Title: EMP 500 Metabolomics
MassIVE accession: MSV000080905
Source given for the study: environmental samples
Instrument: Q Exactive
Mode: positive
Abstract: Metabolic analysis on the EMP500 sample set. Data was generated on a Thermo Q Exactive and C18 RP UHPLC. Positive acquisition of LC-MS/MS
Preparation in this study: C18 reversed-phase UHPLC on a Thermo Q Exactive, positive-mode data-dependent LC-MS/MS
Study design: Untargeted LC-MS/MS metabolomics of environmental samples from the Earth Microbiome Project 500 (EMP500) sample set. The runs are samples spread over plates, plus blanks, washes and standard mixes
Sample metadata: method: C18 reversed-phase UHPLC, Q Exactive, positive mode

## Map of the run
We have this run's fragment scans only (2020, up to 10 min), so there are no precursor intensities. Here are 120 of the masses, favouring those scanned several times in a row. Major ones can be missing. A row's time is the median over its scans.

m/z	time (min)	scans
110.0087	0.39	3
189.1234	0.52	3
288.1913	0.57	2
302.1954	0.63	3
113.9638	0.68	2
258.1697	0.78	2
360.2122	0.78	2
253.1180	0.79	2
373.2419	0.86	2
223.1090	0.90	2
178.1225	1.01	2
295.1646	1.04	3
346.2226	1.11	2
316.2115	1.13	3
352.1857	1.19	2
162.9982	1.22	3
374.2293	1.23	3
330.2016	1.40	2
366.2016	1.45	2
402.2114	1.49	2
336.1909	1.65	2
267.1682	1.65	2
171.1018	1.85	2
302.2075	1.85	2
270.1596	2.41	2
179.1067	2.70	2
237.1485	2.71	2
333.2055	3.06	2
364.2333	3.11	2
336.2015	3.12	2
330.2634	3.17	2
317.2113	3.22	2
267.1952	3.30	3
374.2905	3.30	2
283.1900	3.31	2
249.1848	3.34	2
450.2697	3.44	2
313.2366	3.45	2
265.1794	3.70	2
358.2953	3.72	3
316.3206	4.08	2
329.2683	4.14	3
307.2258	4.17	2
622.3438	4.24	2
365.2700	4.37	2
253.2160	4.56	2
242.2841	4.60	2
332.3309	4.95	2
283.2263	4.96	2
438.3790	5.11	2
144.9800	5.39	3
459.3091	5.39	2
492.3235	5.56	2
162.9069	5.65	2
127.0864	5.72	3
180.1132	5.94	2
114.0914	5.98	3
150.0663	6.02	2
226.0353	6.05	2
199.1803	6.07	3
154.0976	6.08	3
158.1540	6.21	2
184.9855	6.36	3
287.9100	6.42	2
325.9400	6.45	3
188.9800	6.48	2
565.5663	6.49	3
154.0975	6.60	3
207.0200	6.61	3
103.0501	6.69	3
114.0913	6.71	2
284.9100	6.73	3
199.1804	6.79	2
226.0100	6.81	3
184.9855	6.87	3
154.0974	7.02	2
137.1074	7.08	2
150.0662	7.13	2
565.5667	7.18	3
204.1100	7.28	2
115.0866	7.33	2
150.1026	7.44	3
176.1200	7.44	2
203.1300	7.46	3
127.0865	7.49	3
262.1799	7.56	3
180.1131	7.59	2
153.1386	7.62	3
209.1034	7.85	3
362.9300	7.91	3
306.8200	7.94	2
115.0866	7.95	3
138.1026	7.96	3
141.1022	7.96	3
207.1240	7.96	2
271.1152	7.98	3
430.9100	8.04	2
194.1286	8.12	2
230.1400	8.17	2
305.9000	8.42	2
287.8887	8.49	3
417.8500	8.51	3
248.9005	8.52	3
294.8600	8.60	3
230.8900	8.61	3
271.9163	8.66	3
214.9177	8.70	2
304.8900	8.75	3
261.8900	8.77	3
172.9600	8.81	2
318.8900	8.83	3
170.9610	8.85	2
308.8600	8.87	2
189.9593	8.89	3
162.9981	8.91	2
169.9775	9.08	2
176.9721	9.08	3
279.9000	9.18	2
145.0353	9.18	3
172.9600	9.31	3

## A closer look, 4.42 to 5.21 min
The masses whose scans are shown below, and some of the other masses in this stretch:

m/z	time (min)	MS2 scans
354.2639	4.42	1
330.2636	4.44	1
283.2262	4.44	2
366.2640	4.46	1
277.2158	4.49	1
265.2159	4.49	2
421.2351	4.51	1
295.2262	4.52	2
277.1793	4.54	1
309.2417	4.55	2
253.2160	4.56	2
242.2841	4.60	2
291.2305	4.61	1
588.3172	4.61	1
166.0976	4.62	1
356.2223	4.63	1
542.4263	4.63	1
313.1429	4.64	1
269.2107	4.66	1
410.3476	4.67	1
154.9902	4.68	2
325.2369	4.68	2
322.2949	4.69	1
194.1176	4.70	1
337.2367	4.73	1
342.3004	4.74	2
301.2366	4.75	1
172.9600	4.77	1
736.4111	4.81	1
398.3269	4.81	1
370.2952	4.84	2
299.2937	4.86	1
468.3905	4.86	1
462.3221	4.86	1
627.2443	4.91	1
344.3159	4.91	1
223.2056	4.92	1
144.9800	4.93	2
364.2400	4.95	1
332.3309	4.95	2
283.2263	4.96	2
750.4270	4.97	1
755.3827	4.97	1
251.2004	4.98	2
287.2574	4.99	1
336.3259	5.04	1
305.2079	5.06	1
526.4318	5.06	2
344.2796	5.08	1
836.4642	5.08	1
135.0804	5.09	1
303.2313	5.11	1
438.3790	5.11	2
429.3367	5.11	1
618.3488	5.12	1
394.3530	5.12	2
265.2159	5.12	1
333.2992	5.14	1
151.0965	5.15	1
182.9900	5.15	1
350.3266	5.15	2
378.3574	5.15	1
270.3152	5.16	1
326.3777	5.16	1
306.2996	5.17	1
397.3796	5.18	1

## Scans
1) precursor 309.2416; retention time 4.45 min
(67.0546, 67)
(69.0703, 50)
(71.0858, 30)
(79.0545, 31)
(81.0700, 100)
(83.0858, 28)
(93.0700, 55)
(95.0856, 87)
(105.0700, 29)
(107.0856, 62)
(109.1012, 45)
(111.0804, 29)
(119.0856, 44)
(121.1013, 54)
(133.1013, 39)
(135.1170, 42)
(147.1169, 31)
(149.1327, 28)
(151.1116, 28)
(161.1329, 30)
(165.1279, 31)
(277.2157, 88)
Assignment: A weak lead: FA 18:3;O methyl ester, C19H32O3, [M+H]+.
Fragment ions: 67.0546 C5H7+ | 69.0703 C5H9+ | 71.0858 C5H11+ | 79.0545 C6H7+ | 81.0700 C6H9+ | 83.0858 C6H11+ | 93.0700 C7H9+ | 95.0856 C7H11+ | 105.0700 C8H9+ | 107.0856 C8H11+ | 109.1012 C8H13+ | 111.0804 C7H11O+ | 119.0856 C9H11+ | 121.1013 C9H13+ | 133.1013 C10H13+ | 135.1170 C10H15+ | 147.1169 C11H15+ | 149.1327 C11H17+ | 151.1116 C10H15O+ | 161.1329 C12H17+ | 165.1279 C11H17O+ | 277.2157 C18H29O2+ (loss of CH4O)

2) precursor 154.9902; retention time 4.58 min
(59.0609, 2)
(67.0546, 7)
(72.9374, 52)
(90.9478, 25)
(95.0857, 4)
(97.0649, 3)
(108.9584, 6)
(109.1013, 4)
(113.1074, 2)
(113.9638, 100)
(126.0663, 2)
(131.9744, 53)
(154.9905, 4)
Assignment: Reads as inorganic or metal-containing ion.

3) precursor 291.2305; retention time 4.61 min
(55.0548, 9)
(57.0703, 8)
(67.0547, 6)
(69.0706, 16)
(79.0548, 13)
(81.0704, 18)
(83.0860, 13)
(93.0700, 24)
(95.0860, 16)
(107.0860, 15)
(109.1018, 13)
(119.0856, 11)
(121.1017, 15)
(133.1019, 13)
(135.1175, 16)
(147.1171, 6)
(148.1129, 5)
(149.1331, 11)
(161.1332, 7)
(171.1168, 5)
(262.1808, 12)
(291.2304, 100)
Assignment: Appears at about the same time as scan 1, and the two masses fit one molecule, C19H32O3, as [M+H]+ there and [M+H-H2O]+ here. That would make the ion C19H31O2+.
Fragment ions: 55.0548 C4H7+ | 57.0703 C4H9+ | 67.0547 C5H7+ | 69.0706 C5H9+ | 79.0548 C6H7+ | 81.0704 C6H9+ | 83.0860 C6H11+ | 93.0700 C7H9+ | 95.0860 C7H11+ | 107.0860 C8H11+ | 109.1018 C8H13+ | 119.0856 C9H11+ | 121.1017 C9H13+ | 133.1019 C10H13+ | 135.1175 C10H15+ | 147.1171 C11H15+ | 149.1331 C11H17+ | 161.1332 C12H17+ | 291.2304 C19H31O2+ precursor

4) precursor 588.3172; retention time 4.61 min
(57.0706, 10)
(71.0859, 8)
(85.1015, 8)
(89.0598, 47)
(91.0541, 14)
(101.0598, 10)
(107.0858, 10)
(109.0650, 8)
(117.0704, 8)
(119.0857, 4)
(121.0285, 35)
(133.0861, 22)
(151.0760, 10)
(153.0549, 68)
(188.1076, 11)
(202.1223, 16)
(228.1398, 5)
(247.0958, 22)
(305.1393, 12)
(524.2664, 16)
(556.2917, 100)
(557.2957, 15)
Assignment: Neutral losses: CH4O to 556.2917. Small ions: 117.0704 C9H9+, 107.0858 C8H11+, 91.0541 C7H7+, 89.0598 C4H9O2+, 85.1015 C6H13+, 71.0859 C5H11+, 57.0706 C4H9+. Commonly read as 89.0598 (polyethylene glycol unit), though other structures fit. Candidate ion formulas, none certain: C32H46NO9+, score 0.26.

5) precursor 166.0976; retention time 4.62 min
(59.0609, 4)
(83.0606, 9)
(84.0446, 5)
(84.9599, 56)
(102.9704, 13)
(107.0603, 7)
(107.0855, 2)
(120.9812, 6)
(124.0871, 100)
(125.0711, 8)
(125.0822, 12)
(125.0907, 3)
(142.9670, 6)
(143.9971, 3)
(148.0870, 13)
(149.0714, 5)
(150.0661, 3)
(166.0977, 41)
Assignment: Tentative composition C8H12N3O+.
Fragment ions: 83.0606 C4H7N2+ (loss of C4H5NO) | 84.0446 C4H6NO+ (loss of C4H6N2) | 107.0603 C6H7N2+ (loss of C2H5NO) | 124.0871 C6H10N3+ (loss of C2H2O) | 125.0711 C6H9N2O+ (loss of C2H3N) | 148.0870 C8H10N3+ (loss of H2O) | 149.0714 C8H9N2O+ (loss of NH3) | 166.0977 C8H12N3O+ precursor
Ranked candidates for C8H11N3O [M+H]+: N-(4,6-dimethylpyrimidin-2-yl)acetamide, CC(=O)Nc1nc(C)cc(C)n1 4% | 1-(4,6-dimethyl-1,3,5-triazin-2-yl)propan-2-one, CC(=O)Cc1nc(C)nc(C)n1 3% | N-(2,6-dimethylpyrimidin-4-yl)acetamide, CC(=O)Nc1cc(C)nc(C)n1 (in silico) 3% | not listed 90%

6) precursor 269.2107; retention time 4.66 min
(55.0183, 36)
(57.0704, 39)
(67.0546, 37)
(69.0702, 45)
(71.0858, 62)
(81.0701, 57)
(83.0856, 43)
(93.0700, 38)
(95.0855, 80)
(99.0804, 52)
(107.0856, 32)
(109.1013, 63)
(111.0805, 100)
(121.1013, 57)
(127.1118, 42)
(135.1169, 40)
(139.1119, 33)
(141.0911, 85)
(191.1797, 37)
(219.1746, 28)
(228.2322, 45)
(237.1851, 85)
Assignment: A weak lead: FA 15:2;O methyl ester, C16H28O3, [M+H]+.
Fragment ions: 55.0183 C3H3O+ | 57.0704 C4H9+ | 67.0546 C5H7+ | 69.0702 C5H9+ | 71.0858 C5H11+ | 81.0701 C6H9+ | 83.0856 C6H11+ | 93.0700 C7H9+ | 95.0855 C7H11+ | 99.0804 C6H11O+ | 107.0856 C8H11+ | 109.1013 C8H13+ | 111.0805 C7H11O+ | 121.1013 C9H13+ | 127.1118 C8H15O+ | 135.1169 C10H15+ | 139.1119 C9H15O+ | 141.0911 C8H13O2+ | 191.1797 C14H23+ (loss of C2H6O3) | 219.1746 C15H23O+ | 237.1851 C15H25O2+ (loss of CH4O)

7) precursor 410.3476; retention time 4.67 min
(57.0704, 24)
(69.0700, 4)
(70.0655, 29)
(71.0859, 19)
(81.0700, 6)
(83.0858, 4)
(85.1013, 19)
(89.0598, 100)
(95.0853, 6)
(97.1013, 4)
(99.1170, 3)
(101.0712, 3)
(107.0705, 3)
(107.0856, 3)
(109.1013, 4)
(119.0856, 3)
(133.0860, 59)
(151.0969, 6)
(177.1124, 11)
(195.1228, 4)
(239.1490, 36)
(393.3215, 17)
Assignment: The ion is C21H48NO6+. Class: Organooxygen compounds.
Fragment ions: 57.0704 C4H9+ | 69.0700 C5H9+ | 71.0859 C5H11+ | 81.0700 C6H9+ | 85.1013 C6H13+ | 95.0853 C7H11+ | 97.1013 C7H13+ | 151.0969 C6H15O4+ | 195.1228 C8H19O5+ | 239.1490 C10H23O6+ | 393.3215 C21H45O6+ (loss of NH3)

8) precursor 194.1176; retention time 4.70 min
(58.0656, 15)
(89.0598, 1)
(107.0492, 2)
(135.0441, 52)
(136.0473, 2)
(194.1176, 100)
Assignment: Ion C11H16NO2+, likely [M]+ of C11H16NO2; structure open.
Fragment ions: 58.0656 C3H8N+ | 107.0492 C7H7O+ (loss of C4H9NO) | 135.0441 C8H7O2+ (loss of C3H9N) | 194.1176 C11H16NO2+ precursor
Ranked candidates for C11H16NO2 [M]+: (4-carboxyphenyl)methyl-trimethylazanium, C[N+](C)(C)Cc1ccc(C(=O)O)cc1 57% | (3-carboxyphenyl)methyl-trimethylazanium, C[N+](C)(C)Cc1cccc(C(=O)O)c1 6% | not listed 37%

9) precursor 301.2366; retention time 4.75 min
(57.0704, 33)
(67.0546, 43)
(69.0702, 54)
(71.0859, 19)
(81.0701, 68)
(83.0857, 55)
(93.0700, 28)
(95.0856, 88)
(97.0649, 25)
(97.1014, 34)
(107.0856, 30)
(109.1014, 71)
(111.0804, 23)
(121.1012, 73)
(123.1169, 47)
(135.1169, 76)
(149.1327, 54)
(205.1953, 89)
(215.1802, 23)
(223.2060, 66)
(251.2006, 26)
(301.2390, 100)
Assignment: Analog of MG 16:1; mass difference -28.0313, -C2H4. 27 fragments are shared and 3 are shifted. Ion C17H33O4+, neutral C17H32O4. The link is tentative.
Fragment ions: 57.0704 C4H9+ | 67.0546 C5H7+ | 69.0702 C5H9+ | 71.0859 C5H11+ | 81.0701 C6H9+ | 83.0857 C6H11+ | 93.0700 C7H9+ | 95.0856 C7H11+ | 97.0649 C6H9O+ | 97.1014 C7H13+ | 107.0856 C8H11+ | 109.1014 C8H13+ | 111.0804 C7H11O+ | 121.1012 C9H13+ | 123.1169 C9H15+ | 135.1169 C10H15+ | 149.1327 C11H17+ | 301.2390 C17H33O4+ precursor

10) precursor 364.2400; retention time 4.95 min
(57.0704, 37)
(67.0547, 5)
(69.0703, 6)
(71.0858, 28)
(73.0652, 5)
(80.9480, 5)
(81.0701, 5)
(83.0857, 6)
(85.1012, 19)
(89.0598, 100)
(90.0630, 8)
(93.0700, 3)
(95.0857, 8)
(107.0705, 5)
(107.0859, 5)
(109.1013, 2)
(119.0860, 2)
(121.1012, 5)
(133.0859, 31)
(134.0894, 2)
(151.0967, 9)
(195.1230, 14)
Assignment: Small ions: 95.0857 C7H11+, 89.0598 C4H9O2+, 85.1012 C6H13+, 83.0857 C6H11+, 81.0701 C6H9+, 73.0652 C4H9O+, 71.0858 C5H11+, 69.0703 C5H9+, 57.0704 C4H9+. Commonly read as 89.0598 (polyethylene glycol unit), though other structures fit.

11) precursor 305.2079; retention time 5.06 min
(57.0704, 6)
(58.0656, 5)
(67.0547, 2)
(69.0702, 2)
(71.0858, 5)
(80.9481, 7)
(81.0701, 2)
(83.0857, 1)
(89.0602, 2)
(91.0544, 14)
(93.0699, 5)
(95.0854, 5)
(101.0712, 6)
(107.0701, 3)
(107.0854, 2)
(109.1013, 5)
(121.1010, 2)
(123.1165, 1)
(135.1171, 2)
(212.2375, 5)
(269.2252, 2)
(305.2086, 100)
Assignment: Tentative composition C17H30NaO3+. Another ion of the same compound would help confirm this.
Fragment ions: 57.0704 C4H9+ | 67.0547 C5H7+ | 69.0702 C5H9+ | 71.0858 C5H11+ | 81.0701 C6H9+ | 83.0857 C6H11+ | 91.0544 C7H7+ | 93.0699 C7H9+ | 95.0854 C7H11+ | 107.0701 C4H11O3+ | 107.0854 C8H11+ | 109.1013 C8H13+ | 121.1010 C9H13+ | 123.1165 C9H15+ | 135.1171 C10H15+ | 305.2086 C17H30NaO3+ precursor

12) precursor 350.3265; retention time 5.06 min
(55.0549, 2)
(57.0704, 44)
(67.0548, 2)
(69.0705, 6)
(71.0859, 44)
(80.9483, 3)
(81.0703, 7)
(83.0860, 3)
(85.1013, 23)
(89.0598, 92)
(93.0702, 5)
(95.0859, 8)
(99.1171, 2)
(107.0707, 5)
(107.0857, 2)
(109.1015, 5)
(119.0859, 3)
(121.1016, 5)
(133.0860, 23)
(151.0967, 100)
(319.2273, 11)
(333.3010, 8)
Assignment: [M+NH4]+ of C19H40O4; a weak lead is 2-[2-(2-tridecoxyethoxy)ethoxy]ethanol, CCCCCCCCCCCCCOCCOCCOCCO or something close to it. Class: Organooxygen compounds.
Fragment ions: 57.0704 C4H9+ | 69.0705 C5H9+ | 71.0859 C5H11+ | 81.0703 C6H9+ | 85.1013 C6H13+ | 93.0702 C7H9+ | 95.0859 C7H11+ | 107.0707 C4H11O3+ | 109.1015 C8H13+ | 121.1016 C9H13+ | 151.0967 C6H15O4+ | 333.3010 C19H41O4+ (loss of NH3)

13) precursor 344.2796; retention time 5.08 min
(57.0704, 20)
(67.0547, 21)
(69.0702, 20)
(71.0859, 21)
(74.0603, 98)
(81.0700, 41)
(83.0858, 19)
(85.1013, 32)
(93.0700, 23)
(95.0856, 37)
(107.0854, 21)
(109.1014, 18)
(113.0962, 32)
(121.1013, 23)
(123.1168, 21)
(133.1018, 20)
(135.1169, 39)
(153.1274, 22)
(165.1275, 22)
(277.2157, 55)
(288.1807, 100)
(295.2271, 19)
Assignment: The ion is C19H38NO4+.
Fragment ions: 57.0704 C4H9+ | 67.0547 C5H7+ | 69.0702 C5H9+ | 71.0859 C5H11+ | 81.0700 C6H9+ | 83.0858 C6H11+ | 85.1013 C6H13+ | 93.0700 C7H9+ | 95.0856 C7H11+ | 107.0854 C8H11+ | 109.1014 C8H13+ | 113.0962 C7H13O+ | 121.1013 C9H13+ | 123.1168 C9H15+ | 133.1018 C10H13+ | 135.1169 C10H15+ | 153.1274 C10H17O+ | 165.1275 C11H17O+ | 277.2157 C18H29O2+ | 295.2271 C18H31O3+

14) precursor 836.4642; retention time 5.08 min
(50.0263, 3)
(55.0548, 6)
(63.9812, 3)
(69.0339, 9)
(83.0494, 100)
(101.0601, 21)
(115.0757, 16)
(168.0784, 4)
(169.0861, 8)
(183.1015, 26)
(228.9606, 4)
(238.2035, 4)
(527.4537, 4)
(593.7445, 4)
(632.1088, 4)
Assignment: Small ions: 101.0601 C5H9O2+, 69.0339 C4H5O+, 55.0548 C4H7+.

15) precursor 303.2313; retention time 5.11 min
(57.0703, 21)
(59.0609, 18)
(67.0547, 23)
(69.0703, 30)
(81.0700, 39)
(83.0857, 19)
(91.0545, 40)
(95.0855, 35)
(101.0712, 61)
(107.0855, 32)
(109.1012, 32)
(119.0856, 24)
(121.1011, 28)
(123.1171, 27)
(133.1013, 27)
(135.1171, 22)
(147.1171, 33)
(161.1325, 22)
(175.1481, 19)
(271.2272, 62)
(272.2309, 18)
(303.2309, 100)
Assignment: The ion is C20H31O2+.
Fragment ions: 57.0703 C4H9+ | 67.0547 C5H7+ | 69.0703 C5H9+ | 81.0700 C6H9+ | 83.0857 C6H11+ | 91.0545 C7H7+ | 95.0855 C7H11+ | 107.0855 C8H11+ | 109.1012 C8H13+ | 119.0856 C9H11+ | 121.1011 C9H13+ | 123.1171 C9H15+ | 133.1013 C10H13+ | 135.1171 C10H15+ | 147.1171 C11H15+ | 161.1325 C12H17+ | 175.1481 C13H19+ | 303.2309 C20H31O2+ precursor

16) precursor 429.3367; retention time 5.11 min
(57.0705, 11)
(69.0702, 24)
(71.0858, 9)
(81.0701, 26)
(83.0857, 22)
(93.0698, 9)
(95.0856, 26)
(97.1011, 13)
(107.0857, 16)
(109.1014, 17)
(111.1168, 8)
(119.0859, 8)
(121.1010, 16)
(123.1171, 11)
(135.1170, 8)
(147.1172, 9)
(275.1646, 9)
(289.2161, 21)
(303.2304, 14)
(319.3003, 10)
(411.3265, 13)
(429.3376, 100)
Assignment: The ion is C28H45O3+. A better scan would help confirm this.
Fragment ions: 57.0705 C4H9+ | 69.0702 C5H9+ | 71.0858 C5H11+ | 81.0701 C6H9+ | 83.0857 C6H11+ | 93.0698 C7H9+ | 95.0856 C7H11+ | 97.1011 C7H13+ | 107.0857 C8H11+ | 109.1014 C8H13+ | 111.1168 C8H15+ | 119.0859 C9H11+ | 121.1010 C9H13+ | 123.1171 C9H15+ | 135.1170 C10H15+ | 147.1172 C11H15+ | 275.1646 C17H23O3+ | 289.2161 C19H29O2+ | 303.2304 C20H31O2+ | 319.3003 C22H39O+ | 411.3265 C28H43O2+ (loss of H2O) | 429.3376 C28H45O3+ precursor

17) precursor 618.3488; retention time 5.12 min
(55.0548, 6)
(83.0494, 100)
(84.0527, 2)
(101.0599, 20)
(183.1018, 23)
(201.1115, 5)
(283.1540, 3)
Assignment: Ion C30H52NO12+, likely [M+NH4]+ of C30H48O12; structure open. Another ion of the same compound would help confirm this.
Fragment ions: 55.0548 C4H7+ | 83.0494 C5H7O+ | 101.0599 C5H9O2+ | 183.1018 C10H15O3+ | 201.1115 C10H17O4+

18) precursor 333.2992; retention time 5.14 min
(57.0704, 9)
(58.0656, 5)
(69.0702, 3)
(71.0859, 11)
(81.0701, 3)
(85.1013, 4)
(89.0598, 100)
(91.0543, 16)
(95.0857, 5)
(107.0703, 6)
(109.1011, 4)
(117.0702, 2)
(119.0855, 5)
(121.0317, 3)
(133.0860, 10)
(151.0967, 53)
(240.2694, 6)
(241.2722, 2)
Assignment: Elutes with scan 12, and the two masses fit one molecule, C19H40O4, as [M+NH4]+ there and [M+H]+ here. [M+H]+ of C19H40O4; a weak lead is 2-[2-(2-tridecoxyethoxy)ethoxy]ethanol, CCCCCCCCCCCCCOCCOCCOCCO or something close to it. Class: Organooxygen compounds.
Fragment ions: 57.0704 C4H9+ | 71.0859 C5H11+ | 91.0543 C7H7+ | 95.0857 C7H11+ | 107.0703 C4H11O3+ | 119.0855 C9H11+ | 151.0967 C6H15O4+

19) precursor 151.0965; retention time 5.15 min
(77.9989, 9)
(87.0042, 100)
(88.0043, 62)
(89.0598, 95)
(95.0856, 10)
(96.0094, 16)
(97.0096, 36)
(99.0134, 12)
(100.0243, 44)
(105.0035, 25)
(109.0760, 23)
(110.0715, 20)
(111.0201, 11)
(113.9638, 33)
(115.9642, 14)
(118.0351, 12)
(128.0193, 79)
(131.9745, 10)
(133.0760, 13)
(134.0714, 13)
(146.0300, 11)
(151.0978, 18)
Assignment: The ion is C6H15O4+. Much of the strong signal is not assigned to this ion.

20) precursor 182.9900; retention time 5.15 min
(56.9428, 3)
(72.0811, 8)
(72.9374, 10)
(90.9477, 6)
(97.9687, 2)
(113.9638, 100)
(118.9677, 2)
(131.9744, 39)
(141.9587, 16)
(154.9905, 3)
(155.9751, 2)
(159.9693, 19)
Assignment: Reads as inorganic or metal-containing ion.

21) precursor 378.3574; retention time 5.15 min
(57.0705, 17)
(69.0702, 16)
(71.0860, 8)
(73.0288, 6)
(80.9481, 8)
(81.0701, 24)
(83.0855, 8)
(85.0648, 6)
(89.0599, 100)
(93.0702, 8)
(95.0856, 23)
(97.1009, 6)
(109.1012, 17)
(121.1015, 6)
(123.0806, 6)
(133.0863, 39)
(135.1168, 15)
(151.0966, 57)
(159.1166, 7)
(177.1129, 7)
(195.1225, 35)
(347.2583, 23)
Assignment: Tentative composition C21H48NO4+. A better scan would help confirm this.
Fragment ions: 57.0705 C4H9+ | 69.0702 C5H9+ | 71.0860 C5H11+ | 73.0288 C3H5O2+ | 81.0701 C6H9+ | 83.0855 C6H11+ | 85.0648 C5H9O+ | 93.0702 C7H9+ | 95.0856 C7H11+ | 97.1009 C7H13+ | 109.1012 C8H13+ | 121.1015 C9H13+ | 123.0806 C8H11O+ | 135.1168 C10H15+ | 151.0966 C6H15O4+
Ranked candidates for C21H44O4 [M+NH4]+: 2-[2-(2-pentadecoxyethoxy)ethoxy]ethanol, CCCCCCCCCCCCCCCOCCOCCOCCO 24% | 1-[2-[2-(2-heptoxyethoxy)ethoxy]ethoxy]octane, CCCCCCCCOCCOCCOCCOCCCCCCC 5% | not listed 71%

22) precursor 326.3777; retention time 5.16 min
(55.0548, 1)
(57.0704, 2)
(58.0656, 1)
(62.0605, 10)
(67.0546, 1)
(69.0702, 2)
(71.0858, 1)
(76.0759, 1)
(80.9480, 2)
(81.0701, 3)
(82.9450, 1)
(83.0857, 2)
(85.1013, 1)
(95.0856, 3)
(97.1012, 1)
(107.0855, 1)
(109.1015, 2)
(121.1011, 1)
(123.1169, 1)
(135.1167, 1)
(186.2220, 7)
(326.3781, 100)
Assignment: Tentative composition C22H48N+. A better scan would help confirm this.

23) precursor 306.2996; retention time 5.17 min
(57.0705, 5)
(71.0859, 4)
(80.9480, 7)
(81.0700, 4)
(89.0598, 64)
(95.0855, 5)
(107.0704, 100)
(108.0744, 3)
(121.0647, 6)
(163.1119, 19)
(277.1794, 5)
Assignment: Ion C17H40NO3+, likely [M+NH4]+ of C17H36O3; structure open.
Fragment ions: 57.0705 C4H9+ | 71.0859 C5H11+ | 95.0855 C7H11+ | 107.0704 C4H11O3+
Ranked candidates for C17H36O3 [M+NH4]+: 2-(2-tridecoxyethoxy)ethanol, CCCCCCCCCCCCCOCCOCCO 39% | not listed 61%

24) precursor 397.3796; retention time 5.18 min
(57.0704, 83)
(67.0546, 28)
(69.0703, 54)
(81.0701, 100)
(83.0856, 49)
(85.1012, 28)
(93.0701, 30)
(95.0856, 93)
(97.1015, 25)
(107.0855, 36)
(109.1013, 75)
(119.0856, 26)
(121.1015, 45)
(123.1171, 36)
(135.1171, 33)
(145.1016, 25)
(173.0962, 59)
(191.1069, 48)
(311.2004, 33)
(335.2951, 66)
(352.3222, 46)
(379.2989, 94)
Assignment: Neutral losses: C2H7N to 352.3222. Small ions: 145.1016 C11H13+, 135.1171 C10H15+, 123.1171 C9H15+, 121.1015 C9H13+, 119.0856 C9H11+, 109.1013 C8H13+, 107.0855 C8H11+, 97.1015 C7H13+, 95.0856 C7H11+, 93.0701 C7H9+, 85.1012 C6H13+, 83.0856 C6H11+, 81.0701 C6H9+, 69.0703 C5H9+, 67.0546 C5H7+, 57.0704 C4H9+.

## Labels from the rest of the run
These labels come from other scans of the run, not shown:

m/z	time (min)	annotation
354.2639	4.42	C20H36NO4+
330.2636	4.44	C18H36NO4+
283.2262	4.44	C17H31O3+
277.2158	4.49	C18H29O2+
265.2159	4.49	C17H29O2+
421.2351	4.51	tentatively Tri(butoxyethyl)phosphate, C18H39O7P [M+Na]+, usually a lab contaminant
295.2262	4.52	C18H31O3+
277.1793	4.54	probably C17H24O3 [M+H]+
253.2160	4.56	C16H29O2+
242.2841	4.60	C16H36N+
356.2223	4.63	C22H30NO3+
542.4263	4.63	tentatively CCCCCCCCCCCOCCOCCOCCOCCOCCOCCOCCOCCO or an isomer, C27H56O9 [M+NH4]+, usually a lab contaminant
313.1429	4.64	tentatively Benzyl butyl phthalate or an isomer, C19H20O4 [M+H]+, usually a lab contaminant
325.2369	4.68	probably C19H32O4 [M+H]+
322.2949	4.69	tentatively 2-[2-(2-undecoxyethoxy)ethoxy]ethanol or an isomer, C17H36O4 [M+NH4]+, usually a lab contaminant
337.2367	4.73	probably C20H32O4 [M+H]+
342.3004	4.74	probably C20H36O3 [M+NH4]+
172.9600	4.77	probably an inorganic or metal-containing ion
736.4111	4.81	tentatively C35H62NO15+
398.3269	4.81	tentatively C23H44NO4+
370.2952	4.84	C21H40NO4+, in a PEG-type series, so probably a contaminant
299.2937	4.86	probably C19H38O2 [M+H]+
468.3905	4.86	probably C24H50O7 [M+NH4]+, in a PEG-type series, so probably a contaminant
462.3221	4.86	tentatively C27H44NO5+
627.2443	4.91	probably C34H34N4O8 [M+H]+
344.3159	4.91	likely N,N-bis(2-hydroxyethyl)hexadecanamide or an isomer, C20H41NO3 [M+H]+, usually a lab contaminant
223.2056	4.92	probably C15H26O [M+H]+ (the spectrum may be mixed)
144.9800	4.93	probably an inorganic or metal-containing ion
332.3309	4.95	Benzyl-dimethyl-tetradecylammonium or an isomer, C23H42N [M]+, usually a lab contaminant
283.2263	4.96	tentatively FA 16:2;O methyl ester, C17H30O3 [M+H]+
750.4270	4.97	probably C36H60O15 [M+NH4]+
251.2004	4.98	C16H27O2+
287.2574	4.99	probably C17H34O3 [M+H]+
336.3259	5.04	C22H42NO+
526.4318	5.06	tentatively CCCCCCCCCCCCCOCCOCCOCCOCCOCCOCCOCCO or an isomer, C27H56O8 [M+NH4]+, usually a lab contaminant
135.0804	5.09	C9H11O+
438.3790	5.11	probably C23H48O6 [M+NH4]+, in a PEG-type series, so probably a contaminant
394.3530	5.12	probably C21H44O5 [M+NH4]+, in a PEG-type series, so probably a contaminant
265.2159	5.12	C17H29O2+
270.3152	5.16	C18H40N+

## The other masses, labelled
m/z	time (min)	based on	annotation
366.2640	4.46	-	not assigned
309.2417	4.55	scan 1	tentatively FA 18:3;O methyl ester, C19H32O3 [M+H]+
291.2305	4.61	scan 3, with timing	probably [M+H-H2O]+ of the molecule that gives 309.2417 (tentatively FA 18:3;O methyl ester)
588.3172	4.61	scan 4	not assigned
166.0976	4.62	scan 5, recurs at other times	tentatively C8H12N3O+ (perhaps background, or a peak's tail)
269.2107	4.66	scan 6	tentatively FA 15:2;O methyl ester, C16H28O3 [M+H]+
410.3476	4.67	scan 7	C21H48NO6+, in a PEG-type series, so probably a contaminant
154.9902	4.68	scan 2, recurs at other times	probably an inorganic or metal-containing ion (perhaps background, or a peak's tail)
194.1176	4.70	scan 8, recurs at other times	probably C11H16NO2 [M]+ (perhaps background, or a peak's tail)
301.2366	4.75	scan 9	C17H33O4+
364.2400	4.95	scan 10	not assigned
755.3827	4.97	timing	probably [M+Na]+ of the molecule that gives 750.4270 (C36H60O15)
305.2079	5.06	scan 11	tentatively C17H30NaO3+
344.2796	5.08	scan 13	C19H38NO4+
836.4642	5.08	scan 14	not assigned
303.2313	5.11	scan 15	C20H31O2+
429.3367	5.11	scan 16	probably C28H45O3+
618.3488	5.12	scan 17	probably C30H48O12 [M+NH4]+
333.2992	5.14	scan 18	tentatively 2-[2-(2-tridecoxyethoxy)ethoxy]ethanol or an isomer, C19H40O4 [M+H]+, usually a lab contaminant
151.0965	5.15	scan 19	probably C6H15O4+ (the spectrum may be mixed)
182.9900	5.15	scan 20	probably an inorganic or metal-containing ion
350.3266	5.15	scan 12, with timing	probably [M+NH4]+ of the molecule that gives 333.2992 (tentatively 2-[2-(2-tridecoxyethoxy)ethoxy]ethanol or an isomer), usually a lab contaminant
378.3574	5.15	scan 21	tentatively C21H48NO4+
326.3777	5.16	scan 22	tentatively C22H48N+
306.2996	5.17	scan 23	probably C17H36O3 [M+NH4]+, in a PEG-type series, so probably a contaminant
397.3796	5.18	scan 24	not assigned

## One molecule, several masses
- At 4.55 min, 2 masses probably come from one molecule, tentatively FA 18:3;O methyl ester (C19H32O3): 309.2417 [M+H]+ and 291.2305 [M+H-H2O]+.
- At 4.97 min, 2 masses probably come from one molecule, C36H60O15: 750.4270 [M+NH4]+ and 755.3827 [M+Na]+.
- At 5.14 min, 2 masses probably come from one molecule, tentatively 2-[2-(2-tridecoxyethoxy)ethoxy]ethanol or an isomer (C19H40O4), usually a lab contaminant: 333.2992 [M+H]+ and 350.3266 [M+NH4]+.